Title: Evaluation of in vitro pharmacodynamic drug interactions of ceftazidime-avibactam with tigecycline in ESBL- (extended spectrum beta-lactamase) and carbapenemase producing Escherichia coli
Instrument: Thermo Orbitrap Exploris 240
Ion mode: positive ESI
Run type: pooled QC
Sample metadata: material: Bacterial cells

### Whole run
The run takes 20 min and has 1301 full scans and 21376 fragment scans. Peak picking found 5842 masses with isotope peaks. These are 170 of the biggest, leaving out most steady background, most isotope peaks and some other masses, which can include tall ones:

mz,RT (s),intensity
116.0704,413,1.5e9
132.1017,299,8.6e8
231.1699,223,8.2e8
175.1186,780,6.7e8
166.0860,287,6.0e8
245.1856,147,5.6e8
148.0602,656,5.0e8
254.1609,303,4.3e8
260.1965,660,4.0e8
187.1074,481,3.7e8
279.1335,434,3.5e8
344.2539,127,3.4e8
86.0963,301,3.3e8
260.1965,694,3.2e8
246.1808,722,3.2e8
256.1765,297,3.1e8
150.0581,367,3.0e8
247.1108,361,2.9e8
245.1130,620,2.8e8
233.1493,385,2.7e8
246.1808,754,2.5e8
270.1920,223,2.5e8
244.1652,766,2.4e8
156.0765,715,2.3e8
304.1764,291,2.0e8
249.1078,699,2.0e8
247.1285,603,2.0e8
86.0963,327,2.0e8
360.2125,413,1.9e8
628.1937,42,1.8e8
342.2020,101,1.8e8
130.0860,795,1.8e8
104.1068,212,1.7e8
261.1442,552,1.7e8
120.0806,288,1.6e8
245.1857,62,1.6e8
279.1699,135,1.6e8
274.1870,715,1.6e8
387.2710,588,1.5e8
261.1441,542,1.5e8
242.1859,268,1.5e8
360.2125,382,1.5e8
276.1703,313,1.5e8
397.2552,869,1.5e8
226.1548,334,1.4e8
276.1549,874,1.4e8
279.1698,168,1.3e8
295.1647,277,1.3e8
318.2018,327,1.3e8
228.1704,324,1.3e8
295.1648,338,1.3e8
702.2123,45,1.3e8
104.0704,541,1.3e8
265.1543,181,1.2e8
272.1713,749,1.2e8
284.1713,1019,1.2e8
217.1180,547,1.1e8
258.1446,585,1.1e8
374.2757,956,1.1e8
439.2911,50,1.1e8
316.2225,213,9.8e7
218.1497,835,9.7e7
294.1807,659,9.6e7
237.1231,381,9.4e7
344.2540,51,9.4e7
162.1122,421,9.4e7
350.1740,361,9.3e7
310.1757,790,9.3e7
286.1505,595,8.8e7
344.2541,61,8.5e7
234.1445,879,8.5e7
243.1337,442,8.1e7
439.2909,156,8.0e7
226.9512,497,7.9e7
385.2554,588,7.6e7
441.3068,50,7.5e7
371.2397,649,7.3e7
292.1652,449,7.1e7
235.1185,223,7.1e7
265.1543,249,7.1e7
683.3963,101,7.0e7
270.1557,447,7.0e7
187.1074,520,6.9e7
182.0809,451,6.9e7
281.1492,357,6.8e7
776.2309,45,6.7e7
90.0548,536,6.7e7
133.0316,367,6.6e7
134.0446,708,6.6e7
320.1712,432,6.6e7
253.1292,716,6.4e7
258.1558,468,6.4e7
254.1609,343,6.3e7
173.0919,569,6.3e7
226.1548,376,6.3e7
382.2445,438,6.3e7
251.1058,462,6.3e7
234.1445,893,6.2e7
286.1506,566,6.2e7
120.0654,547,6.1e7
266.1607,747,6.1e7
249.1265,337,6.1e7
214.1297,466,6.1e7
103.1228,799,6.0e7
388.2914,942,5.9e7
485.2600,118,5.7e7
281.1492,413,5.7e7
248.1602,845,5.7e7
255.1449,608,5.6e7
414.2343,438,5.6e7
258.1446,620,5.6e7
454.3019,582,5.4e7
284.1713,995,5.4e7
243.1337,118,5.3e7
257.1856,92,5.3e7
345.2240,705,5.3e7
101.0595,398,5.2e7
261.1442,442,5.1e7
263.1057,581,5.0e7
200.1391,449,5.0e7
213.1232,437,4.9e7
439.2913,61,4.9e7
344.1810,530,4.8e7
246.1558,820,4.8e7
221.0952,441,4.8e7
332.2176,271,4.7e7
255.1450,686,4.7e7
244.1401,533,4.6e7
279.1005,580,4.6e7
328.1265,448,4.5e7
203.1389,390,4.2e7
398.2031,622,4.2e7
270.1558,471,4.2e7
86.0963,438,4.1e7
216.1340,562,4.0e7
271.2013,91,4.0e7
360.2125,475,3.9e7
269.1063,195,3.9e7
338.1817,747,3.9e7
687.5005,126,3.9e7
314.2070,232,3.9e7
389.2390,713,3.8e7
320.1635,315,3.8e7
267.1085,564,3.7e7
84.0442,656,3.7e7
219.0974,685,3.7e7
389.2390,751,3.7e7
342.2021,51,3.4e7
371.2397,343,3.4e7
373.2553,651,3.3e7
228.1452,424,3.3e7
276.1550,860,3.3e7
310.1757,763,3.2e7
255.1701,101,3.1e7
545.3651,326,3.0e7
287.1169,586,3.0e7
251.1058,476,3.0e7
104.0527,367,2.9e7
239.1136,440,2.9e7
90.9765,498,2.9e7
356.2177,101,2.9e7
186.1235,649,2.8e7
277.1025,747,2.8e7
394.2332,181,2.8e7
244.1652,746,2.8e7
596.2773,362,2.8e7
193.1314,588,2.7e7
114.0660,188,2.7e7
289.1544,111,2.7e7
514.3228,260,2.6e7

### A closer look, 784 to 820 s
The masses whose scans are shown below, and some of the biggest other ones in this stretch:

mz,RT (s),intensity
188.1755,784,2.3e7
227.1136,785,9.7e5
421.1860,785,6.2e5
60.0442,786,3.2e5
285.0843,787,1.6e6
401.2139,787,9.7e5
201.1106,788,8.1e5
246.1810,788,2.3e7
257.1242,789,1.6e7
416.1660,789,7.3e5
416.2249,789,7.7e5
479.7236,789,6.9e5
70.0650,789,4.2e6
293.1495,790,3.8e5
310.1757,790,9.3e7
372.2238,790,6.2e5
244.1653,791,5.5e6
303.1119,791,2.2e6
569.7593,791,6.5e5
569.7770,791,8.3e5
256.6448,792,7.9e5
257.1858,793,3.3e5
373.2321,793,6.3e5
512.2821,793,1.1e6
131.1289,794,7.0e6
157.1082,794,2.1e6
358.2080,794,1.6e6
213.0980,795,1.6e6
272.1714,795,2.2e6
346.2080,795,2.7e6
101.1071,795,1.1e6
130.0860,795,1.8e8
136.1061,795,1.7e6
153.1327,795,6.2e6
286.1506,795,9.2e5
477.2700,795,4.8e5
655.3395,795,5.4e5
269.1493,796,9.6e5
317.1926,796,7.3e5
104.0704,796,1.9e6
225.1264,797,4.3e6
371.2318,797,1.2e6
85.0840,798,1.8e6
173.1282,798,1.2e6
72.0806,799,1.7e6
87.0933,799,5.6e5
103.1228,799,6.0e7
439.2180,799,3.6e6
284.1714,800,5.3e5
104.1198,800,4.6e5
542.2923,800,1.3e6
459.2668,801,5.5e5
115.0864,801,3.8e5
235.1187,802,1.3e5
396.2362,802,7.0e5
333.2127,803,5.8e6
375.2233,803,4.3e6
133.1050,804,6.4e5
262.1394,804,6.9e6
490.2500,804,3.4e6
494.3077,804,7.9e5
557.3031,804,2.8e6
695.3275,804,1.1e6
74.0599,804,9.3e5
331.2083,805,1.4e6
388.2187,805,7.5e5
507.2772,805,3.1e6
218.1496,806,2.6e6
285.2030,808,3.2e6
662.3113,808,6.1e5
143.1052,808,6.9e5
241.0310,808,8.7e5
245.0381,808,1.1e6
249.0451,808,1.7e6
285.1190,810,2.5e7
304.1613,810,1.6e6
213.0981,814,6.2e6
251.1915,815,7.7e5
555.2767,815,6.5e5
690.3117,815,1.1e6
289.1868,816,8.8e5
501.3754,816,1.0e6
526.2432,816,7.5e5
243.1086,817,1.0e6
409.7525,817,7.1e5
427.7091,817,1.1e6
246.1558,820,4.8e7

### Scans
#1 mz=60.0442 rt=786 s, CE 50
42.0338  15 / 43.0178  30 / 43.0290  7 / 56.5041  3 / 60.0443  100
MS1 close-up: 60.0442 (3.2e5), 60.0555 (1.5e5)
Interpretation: Ion formula C2H6NO+; adduct and structure open. May be an in-source fragment.
Annotated peaks: 60.0443 C2H6NO+ precursor; 43.0178 C2H3O+ (NH3 lost); 42.0338 C2H4N+ (H2O lost)

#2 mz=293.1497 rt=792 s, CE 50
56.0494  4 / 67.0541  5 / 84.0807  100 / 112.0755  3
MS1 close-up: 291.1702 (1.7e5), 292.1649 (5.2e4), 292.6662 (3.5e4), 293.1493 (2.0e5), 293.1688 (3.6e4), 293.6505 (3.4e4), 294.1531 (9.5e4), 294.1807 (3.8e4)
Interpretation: Fragments with one fitting formula: 84.0807 C5H10N+, 67.0541 C5H7+. Often a marker: 84.0807 (lysine or pipecolate immonium); isomers are possible.

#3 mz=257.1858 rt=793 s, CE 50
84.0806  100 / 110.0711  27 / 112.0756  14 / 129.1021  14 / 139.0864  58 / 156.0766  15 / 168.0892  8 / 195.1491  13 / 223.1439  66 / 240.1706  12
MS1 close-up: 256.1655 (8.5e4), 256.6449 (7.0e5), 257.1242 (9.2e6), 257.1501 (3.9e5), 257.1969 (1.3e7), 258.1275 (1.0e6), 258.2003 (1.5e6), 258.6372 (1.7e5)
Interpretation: Ion formula probably C13H25N2O3+. The spectrum may be mixed.
Annotated peaks: 223.1439 C12H19N2O2+; 195.1491 C11H19N2O+ (C2H6O2 lost); 139.0864 C7H11N2O+; 129.1021 C6H13N2O+; 112.0756 C6H10NO+; 84.0806 C5H10N+

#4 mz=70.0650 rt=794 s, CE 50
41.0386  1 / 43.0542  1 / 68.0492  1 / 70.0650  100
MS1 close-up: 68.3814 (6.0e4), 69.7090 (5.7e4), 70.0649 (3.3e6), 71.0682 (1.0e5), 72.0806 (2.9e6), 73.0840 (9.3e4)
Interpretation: Ion formula C4H8N+; adduct and structure open. May be an in-source fragment.
Annotated peaks: 70.0650 C4H8N+ precursor; 43.0542 C3H7+ (HCN lost); 41.0386 C3H5+ (CH3N lost)

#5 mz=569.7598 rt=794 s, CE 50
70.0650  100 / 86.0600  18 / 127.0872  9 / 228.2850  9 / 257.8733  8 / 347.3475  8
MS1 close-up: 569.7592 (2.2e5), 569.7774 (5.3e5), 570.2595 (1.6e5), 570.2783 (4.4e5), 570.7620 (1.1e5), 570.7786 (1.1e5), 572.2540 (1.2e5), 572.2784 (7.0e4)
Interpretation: Fragments with one fitting formula: 86.0600 C4H8NO+, 70.0650 C4H8N+. Often a marker: 70.0650 (proline immonium); isomers are possible. The spectrum may be mixed.

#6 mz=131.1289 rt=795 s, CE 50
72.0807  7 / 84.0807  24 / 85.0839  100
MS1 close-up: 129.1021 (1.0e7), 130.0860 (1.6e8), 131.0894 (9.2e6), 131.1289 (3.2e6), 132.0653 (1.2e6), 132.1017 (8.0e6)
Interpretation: [M+H]+ of C5H14N4, probably Agmatine, N=C(N)NCCCCN. Much of the strong signal is not assigned to this ion. The spectrum may be mixed.

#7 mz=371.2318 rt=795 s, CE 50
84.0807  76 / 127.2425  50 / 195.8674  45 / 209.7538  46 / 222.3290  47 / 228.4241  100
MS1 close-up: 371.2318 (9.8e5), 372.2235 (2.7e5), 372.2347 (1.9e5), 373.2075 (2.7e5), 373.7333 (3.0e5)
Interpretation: Ion formula probably C22H31N2O3+. This scan alone may not settle the call. Much of the strong signal is not assigned to this ion.

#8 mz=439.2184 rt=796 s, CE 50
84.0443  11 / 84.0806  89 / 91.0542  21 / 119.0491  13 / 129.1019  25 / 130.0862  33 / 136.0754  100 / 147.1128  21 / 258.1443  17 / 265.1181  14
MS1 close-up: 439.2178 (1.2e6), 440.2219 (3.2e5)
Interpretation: [M+H]+ of C20H30N4O7; probably Tyr-Glu-Lys, NCCCCC(NC(=O)C(CCC(=O)O)NC(=O)C(N)Cc1ccc(O)cc1)C(=O)O or a near isomer.
Annotated peaks: 265.1181 C13H17N2O4+; 258.1443 C11H20N3O4+; 147.1128 C6H15N2O2+; 136.0754 C8H10NO+; 130.0862 C6H12NO2+; 129.1019 C6H13N2O+; 119.0491 C8H7O+; 91.0542 C7H7+; 84.0806 C5H10N+; 84.0443 C4H6NO+

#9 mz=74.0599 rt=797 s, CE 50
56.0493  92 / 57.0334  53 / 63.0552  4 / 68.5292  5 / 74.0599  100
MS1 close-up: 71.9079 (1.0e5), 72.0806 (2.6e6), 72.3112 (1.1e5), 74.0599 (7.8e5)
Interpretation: Likely formula C3H7NO ([M+H]+, ion C3H8NO+).
Candidates for C3H7NO [M+H]+, with the chance of each: 8% Propanamide, CCC(N)=O; 8% N-Methylacetamide, CNC(C)=O; 8% 2-aminoprop-2-en-1-ol, C=C(N)CO; 8% Aminoacetone, CC(=O)CN; 7% Acetone oxime, CC(C)=NO; 61% something else
Annotated peaks: 74.0599 C3H8NO+ precursor; 57.0334 C3H5O+ (NH3 lost); 56.0493 C3H6N+ (H2O lost)

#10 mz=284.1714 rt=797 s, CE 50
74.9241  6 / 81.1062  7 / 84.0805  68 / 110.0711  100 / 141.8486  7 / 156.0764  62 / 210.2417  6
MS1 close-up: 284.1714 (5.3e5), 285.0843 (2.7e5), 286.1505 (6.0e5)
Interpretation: [M+H]+ of C12H21N5O3; probably lysylhistidine, NCCCCC(N)C(=O)NC(Cc1cnc[nH]1)C(=O)O or a near isomer. Likely class: Carboxylic acids and derivatives.
Annotated peaks: 156.0764 C6H10N3O2+; 110.0711 C5H8N3+; 84.0805 C5H10N+

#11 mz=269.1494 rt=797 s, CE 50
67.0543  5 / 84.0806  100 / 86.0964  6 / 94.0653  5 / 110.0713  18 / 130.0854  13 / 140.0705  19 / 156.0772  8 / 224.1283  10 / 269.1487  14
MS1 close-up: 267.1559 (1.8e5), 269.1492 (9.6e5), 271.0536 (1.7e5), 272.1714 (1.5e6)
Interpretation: Ion formula probably C13H21N2O4+.
Annotated peaks: 269.1487 C13H21N2O4+ precursor; 224.1283 C12H18NO3+ (CH3NO lost); 140.0705 C7H10NO2+; 130.0854 C6H12NO2+; 94.0653 C6H8N+; 86.0964 C5H12N+; 84.0806 C5H10N+; 67.0543 C5H7+

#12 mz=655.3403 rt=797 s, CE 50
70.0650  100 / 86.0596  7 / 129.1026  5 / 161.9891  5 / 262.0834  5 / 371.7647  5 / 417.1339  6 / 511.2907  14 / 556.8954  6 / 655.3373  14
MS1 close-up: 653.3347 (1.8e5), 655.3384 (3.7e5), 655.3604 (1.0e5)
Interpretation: Fragments with one fitting formula: 86.0596 C4H8NO+, 70.0650 C4H8N+. Often a marker: 70.0650 (proline immonium); isomers are possible.

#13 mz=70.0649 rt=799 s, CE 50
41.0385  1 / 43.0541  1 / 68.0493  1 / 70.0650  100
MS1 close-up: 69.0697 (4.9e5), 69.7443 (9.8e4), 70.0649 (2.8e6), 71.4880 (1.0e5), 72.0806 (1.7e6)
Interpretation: Ion formula C4H8N+; adduct and structure open. May be an in-source fragment.
Annotated peaks: 70.0650 C4H8N+ precursor; 43.0541 C3H7+ (HCN lost); 41.0385 C3H5+ (CH3N lost)

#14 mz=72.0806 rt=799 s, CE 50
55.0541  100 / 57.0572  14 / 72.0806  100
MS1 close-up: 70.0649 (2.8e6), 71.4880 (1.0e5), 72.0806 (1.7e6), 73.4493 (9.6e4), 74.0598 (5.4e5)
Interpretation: Ion formula C4H10N+; adduct and structure open. May be an in-source fragment.
Annotated peaks: 72.0806 C4H10N+ precursor; 55.0541 C4H7+ (NH3 lost)

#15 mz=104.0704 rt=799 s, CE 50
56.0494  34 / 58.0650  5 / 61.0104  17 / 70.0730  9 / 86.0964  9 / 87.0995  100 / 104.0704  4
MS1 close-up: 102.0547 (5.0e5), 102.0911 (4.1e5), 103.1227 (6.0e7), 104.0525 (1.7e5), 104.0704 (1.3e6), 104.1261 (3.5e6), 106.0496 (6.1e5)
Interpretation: Likely formula C4H9NO2 ([M+H]+, ion C4H10NO2+). Much of the strong signal is not assigned to this ion. The spectrum may be mixed.

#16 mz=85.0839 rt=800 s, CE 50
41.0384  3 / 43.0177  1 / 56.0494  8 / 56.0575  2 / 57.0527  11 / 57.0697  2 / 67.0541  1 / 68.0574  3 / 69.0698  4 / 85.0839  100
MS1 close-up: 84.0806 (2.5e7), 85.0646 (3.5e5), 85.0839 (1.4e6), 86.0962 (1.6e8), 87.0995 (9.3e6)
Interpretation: Ion formula C5H10N+; adduct and structure open. What was isolated is the M+1 isotope of that ion.

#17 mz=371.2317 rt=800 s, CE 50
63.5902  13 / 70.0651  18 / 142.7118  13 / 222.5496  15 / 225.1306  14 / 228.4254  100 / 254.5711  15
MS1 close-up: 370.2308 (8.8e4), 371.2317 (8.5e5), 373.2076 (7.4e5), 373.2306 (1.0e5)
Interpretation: Ion formula probably C22H31N2O3+. This scan alone may not settle the call. Much of the strong signal is not assigned to this ion.

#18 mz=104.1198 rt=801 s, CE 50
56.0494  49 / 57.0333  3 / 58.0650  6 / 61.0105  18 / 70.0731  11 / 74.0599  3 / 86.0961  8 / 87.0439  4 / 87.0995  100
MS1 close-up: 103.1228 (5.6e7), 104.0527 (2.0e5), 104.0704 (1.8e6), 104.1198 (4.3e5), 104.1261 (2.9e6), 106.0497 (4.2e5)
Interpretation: Fragments with one fitting formula: 58.0650 C3H8N+. The spectrum may be mixed.

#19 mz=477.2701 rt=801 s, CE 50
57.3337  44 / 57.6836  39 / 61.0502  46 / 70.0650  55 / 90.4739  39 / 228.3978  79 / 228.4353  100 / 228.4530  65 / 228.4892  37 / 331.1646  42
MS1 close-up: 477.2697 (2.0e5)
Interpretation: Ion formula probably C24H37N4O6+. Much of the strong signal is not assigned to this ion.

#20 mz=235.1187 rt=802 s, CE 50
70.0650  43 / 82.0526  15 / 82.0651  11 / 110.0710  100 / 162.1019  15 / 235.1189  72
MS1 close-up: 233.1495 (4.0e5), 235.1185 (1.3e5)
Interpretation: [M+H]+ of C11H14N4O2, probably Cyclo(his-pro), O=C1C(Cc2cnc[nH]2)N=C(O)C2CCCN12.
Candidates for C11H14N4O2 [M+H]+, with the chance of each: 85% Cyclo(his-pro), O=C1C(Cc2cnc[nH]2)N=C(O)C2CCCN12; 15% something else
Annotated peaks: 235.1189 C11H15N4O2+ precursor; 162.1019 C9H12N3+ (C2H3NO2 lost); 110.0710 C5H8N3+ histidine immonium; 82.0651 C5H8N+; 70.0650 C4H8N+ pyrrolinium (proline/pyrrolidine immonium)

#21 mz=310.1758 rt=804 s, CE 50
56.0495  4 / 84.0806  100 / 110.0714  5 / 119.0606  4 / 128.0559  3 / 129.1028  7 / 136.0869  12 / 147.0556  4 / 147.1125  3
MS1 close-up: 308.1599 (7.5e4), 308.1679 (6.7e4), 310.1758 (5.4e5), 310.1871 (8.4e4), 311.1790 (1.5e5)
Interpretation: [M+H]+ of C15H23N3O4; a weak lead is H-Lys-Tyr-OH, NCCCCC(N)C(=O)NC(Cc1ccc(O)cc1)C(=O)O or something close to it. Likely class: Carboxylic acids and derivatives.
Annotated peaks: 136.0869 C7H10N3+; 129.1028 C6H13N2O+; 110.0714 C5H8N3+; 84.0806 C5H10N+; 56.0495 C3H6N+

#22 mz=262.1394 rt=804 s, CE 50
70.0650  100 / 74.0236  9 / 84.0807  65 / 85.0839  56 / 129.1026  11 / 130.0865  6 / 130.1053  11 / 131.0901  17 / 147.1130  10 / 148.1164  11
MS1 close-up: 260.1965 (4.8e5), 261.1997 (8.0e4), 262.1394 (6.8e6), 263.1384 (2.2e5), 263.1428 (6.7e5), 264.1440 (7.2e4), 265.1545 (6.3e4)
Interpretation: Likely formula C10H19N3O5 ([M+H]+, ion C10H20N3O5+).
Candidates for C10H19N3O5 [M+H]+, with the chance of each: 7% N5-((S)-4-Amino-1-carboxybutyl)-glutamine, NCCCC(NC(=O)CCC(N)C(=O)O)C(=O)O; 4% NC(CCCNC(=O)CCC(N)C(=O)O)C(=O)O; 89% something else
Annotated peaks: 147.1130 C6H15N2O2+; 130.0865 C6H12NO2+; 129.1026 C6H13N2O+; 84.0807 C5H10N+; 74.0236 C2H4NO2+; 70.0650 C4H8N+

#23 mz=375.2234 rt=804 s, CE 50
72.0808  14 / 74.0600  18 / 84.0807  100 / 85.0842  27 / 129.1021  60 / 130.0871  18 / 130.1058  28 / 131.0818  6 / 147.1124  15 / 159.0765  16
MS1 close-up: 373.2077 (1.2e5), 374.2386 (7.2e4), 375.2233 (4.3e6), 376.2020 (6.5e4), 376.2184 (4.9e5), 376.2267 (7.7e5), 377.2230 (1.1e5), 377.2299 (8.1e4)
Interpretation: Likely formula C16H30N4O6 ([M+H]+, ion C16H31N4O6+).
Annotated peaks: 159.0765 C6H11N2O3+; 147.1124 C6H15N2O2+; 131.0818 C5H11N2O2+; 130.0871 C6H12NO2+; 129.1021 C6H13N2O+; 84.0807 C5H10N+; 74.0600 C3H8NO+; 72.0808 C4H10N+

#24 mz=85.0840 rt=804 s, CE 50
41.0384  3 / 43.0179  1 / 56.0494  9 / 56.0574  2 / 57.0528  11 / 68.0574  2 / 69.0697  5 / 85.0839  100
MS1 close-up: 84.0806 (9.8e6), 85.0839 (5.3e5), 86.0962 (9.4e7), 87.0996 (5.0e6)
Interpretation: Ion formula C5H10N+; adduct and structure open. What was isolated is the M+1 isotope of that ion.

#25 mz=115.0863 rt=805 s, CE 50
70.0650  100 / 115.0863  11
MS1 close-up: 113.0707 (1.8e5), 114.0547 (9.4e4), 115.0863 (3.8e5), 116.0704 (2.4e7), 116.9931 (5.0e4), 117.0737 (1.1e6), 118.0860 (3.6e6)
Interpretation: Ion formula C5H11N2O+; adduct and structure open.
Annotated peaks: 115.0863 C5H11N2O+ precursor; 70.0650 C4H8N+ (CH3NO lost)

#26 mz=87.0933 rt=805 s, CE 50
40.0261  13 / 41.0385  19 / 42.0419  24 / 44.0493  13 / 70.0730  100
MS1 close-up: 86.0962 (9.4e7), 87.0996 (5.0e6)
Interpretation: Fragments with one fitting formula: 44.0493 C2H6N+, 41.0385 C3H5+. The spectrum may be mixed.

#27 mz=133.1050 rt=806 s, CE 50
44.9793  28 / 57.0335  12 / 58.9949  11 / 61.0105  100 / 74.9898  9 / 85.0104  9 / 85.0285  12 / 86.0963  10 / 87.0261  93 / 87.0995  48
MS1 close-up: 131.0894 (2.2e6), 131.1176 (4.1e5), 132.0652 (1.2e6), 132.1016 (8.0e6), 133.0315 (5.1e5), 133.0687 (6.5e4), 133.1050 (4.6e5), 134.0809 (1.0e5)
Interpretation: Ion formula probably C6H14NO2+. What was isolated is the M+1 isotope of that ion. The spectrum may be mixed.

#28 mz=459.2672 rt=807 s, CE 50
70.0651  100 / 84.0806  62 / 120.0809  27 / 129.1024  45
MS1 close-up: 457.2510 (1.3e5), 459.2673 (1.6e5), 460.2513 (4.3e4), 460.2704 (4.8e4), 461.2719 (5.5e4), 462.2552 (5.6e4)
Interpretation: Ion formula C18H35N8O6+; adduct and structure open. Likely class: Polypeptides. This scan alone may not settle the call.
Annotated peaks: 129.1024 C6H13N2O+; 120.0809 C8H10N+; 84.0806 C5H10N+; 70.0651 C4H8N+

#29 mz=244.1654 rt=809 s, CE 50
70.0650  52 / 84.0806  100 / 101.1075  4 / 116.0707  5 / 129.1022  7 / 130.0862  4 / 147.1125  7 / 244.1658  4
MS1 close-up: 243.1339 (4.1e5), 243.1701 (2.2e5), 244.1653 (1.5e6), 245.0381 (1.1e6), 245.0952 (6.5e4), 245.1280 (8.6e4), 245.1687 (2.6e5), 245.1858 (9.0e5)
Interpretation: [M+H]+ of C11H21N3O3; a weak lead is Lysylproline, NCCCCC(N)C(=O)N1CCCC1C(=O)O or something close to it.
Candidates for C11H21N3O3 [M+H]+, with the chance of each: 16% Lysylproline, NCCCCC(N)C(=O)N1CCCC1C(=O)O; 14% prolyllysine, NCCCCC(NC(=O)C1CCCN1)C(=O)O; 70% something else
Annotated peaks: 244.1658 C11H22N3O3+ precursor; 147.1125 C6H15N2O2+ (C5H7NO lost); 129.1022 C6H13N2O+; 116.0707 C5H10NO2+; 101.1075 C5H13N2+; 84.0806 C5H10N+; 70.0650 C4H8N+

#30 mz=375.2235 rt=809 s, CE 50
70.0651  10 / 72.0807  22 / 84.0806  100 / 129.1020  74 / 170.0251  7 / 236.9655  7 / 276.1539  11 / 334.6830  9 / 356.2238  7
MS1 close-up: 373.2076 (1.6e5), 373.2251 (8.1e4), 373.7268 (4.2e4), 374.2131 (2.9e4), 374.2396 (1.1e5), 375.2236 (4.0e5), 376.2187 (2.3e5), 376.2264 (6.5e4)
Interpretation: Likely formula C16H30N4O6 ([M+H]+, ion C16H31N4O6+).
Annotated peaks: 129.1020 C6H13N2O+; 84.0806 C5H10N+; 72.0807 C4H10N+; 70.0651 C4H8N+

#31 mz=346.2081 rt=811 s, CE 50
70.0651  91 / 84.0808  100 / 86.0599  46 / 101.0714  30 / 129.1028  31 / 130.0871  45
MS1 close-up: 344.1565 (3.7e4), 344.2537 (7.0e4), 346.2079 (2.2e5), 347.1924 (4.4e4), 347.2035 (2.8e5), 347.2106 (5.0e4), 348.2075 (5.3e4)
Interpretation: Likely formula C14H27N5O5 ([M+H]+, ion C14H28N5O5+).
Annotated peaks: 130.0871 C6H12NO2+; 129.1028 C6H13N2O+; 101.0714 C4H9N2O+; 86.0599 C4H8NO+; 84.0808 C5H10N+; 70.0651 C4H8N+

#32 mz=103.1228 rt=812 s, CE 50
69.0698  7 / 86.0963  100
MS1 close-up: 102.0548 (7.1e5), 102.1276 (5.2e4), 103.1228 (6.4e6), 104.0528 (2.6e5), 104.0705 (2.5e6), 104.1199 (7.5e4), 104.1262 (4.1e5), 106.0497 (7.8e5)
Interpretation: C5H14N2, seen as [M+H]+; assigned to Cadaverine, NCCCCCN.
Candidates for C5H14N2 [M+H]+, with the chance of each: 91% Cadaverine, NCCCCCN; 9% something else
Annotated peaks: 86.0963 C5H12N+ (NH3 lost)

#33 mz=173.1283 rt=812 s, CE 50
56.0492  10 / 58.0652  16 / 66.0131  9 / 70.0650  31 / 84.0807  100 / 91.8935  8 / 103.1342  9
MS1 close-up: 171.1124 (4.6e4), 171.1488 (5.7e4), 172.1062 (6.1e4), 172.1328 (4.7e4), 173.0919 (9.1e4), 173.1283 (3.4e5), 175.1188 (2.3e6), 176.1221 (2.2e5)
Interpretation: Ion formula C8H17N2O2+; adduct and structure open. Likely class: Carboxylic acids and derivatives.
Candidates for C8H16N2O2 [M+H]+, with the chance of each: 5% 2-amino-6-(ethylideneamino)hexanoic acid, CC=NCCCCC(N)C(=O)O; 4% 6-amino-2-(ethenylamino)hexanoic acid, C=CNC(CCCCN)C(=O)O; 3% NC(CCCCN1CC1)C(=O)O (in silico); 88% something else
Annotated peaks: 84.0807 C5H10N+ (C3H7NO2 lost); 70.0650 C4H8N+; 58.0652 C3H8N+; 56.0492 C3H6N+

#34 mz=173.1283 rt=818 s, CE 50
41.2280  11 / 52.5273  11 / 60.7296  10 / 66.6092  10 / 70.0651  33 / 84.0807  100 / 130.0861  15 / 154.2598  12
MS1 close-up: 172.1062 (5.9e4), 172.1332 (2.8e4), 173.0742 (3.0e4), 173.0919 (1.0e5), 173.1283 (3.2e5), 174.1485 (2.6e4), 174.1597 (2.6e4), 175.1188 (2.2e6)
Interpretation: Ion formula C8H17N2O2+; adduct and structure open.
Annotated peaks: 130.0861 C6H12NO2+ (C2H5N lost); 84.0807 C5H10N+ (C3H7NO2 lost); 70.0651 C4H8N+

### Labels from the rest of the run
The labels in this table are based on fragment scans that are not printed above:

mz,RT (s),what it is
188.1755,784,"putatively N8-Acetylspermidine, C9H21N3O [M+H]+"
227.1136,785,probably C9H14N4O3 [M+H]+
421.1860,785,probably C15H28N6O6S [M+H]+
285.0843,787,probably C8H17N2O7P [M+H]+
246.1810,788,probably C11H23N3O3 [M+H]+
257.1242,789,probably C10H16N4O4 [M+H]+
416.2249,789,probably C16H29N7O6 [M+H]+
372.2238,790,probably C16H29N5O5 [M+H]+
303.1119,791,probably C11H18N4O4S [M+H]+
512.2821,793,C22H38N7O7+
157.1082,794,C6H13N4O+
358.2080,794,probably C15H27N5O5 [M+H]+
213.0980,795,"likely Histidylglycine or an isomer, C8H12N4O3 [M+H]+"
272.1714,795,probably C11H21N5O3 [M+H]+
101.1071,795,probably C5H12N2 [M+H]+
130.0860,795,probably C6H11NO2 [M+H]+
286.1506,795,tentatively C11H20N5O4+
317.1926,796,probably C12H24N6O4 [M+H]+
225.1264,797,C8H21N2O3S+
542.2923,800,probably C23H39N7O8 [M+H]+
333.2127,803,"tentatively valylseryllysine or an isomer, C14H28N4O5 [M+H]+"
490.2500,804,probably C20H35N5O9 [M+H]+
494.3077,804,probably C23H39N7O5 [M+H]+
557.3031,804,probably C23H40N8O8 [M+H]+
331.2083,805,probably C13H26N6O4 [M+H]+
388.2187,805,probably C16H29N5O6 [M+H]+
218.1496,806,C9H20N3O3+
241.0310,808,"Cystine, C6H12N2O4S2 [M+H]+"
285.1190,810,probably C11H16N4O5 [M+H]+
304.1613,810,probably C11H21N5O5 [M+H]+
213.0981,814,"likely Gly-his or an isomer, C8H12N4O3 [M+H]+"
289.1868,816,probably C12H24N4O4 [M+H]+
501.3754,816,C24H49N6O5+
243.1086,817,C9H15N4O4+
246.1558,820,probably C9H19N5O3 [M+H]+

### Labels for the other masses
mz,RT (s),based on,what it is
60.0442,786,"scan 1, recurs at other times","C2H6NO+ (perhaps background, or a peak's tail)"
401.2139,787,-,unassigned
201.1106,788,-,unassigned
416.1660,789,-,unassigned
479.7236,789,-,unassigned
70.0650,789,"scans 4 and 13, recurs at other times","C4H8N+ (perhaps background, or a peak's tail)"
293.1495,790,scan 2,unassigned
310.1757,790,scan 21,"tentatively H-Lys-Tyr-OH or an isomer, C15H23N3O4 [M+H]+"
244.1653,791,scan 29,"tentatively Lysylproline or an isomer, C11H21N3O3 [M+H]+"
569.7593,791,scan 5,unassigned
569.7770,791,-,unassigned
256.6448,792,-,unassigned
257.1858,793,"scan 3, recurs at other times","tentatively C13H25N2O3+ (the spectrum may be mixed) (perhaps background, or a peak's tail)"
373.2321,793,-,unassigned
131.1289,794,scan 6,"likely Agmatine, C5H14N4 [M+H]+ (the spectrum may be mixed)"
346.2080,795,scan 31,probably C14H27N5O5 [M+H]+
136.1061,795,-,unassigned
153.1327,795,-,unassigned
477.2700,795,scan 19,tentatively C24H37N4O6+ (the spectrum may be mixed)
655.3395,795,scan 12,unassigned
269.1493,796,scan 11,tentatively C13H21N2O4+
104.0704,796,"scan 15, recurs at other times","probably C4H9NO2 [M+H]+ (the spectrum may be mixed) (perhaps background, or a peak's tail)"
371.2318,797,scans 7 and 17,tentatively C22H31N2O3+ (the spectrum may be mixed)
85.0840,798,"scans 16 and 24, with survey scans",probably an isotope peak of 84.0806
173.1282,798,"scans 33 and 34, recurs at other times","C8H17N2O2+ (perhaps background, or a peak's tail)"
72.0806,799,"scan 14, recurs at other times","C4H10N+ (perhaps background, or a peak's tail)"
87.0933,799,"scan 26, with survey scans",probably an isotope peak of 86.0962
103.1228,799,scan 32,"Cadaverine, C5H14N2 [M+H]+"
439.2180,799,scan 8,"likely Tyr-Glu-Lys or an isomer, C20H30N4O7 [M+H]+"
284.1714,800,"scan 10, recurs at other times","likely lysylhistidine or an isomer, C12H21N5O3 [M+H]+ (perhaps background, or a peak's tail)"
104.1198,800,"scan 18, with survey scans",probably an isotope peak of 103.1228
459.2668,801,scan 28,probably C18H35N8O6+
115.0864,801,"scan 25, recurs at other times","C5H11N2O+ (perhaps background, or a peak's tail)"
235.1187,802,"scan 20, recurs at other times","likely Cyclo(his-pro), C11H14N4O2 [M+H]+ (perhaps background, or a peak's tail)"
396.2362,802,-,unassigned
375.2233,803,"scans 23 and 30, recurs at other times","probably C16H30N4O6 [M+H]+ (perhaps background, or a peak's tail)"
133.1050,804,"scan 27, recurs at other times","perhaps an isotope peak of C6H14NO2+ (perhaps background, or a peak's tail)"
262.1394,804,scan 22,probably C10H19N3O5 [M+H]+
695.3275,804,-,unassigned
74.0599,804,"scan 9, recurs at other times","probably C3H7NO [M+H]+ (perhaps background, or a peak's tail)"
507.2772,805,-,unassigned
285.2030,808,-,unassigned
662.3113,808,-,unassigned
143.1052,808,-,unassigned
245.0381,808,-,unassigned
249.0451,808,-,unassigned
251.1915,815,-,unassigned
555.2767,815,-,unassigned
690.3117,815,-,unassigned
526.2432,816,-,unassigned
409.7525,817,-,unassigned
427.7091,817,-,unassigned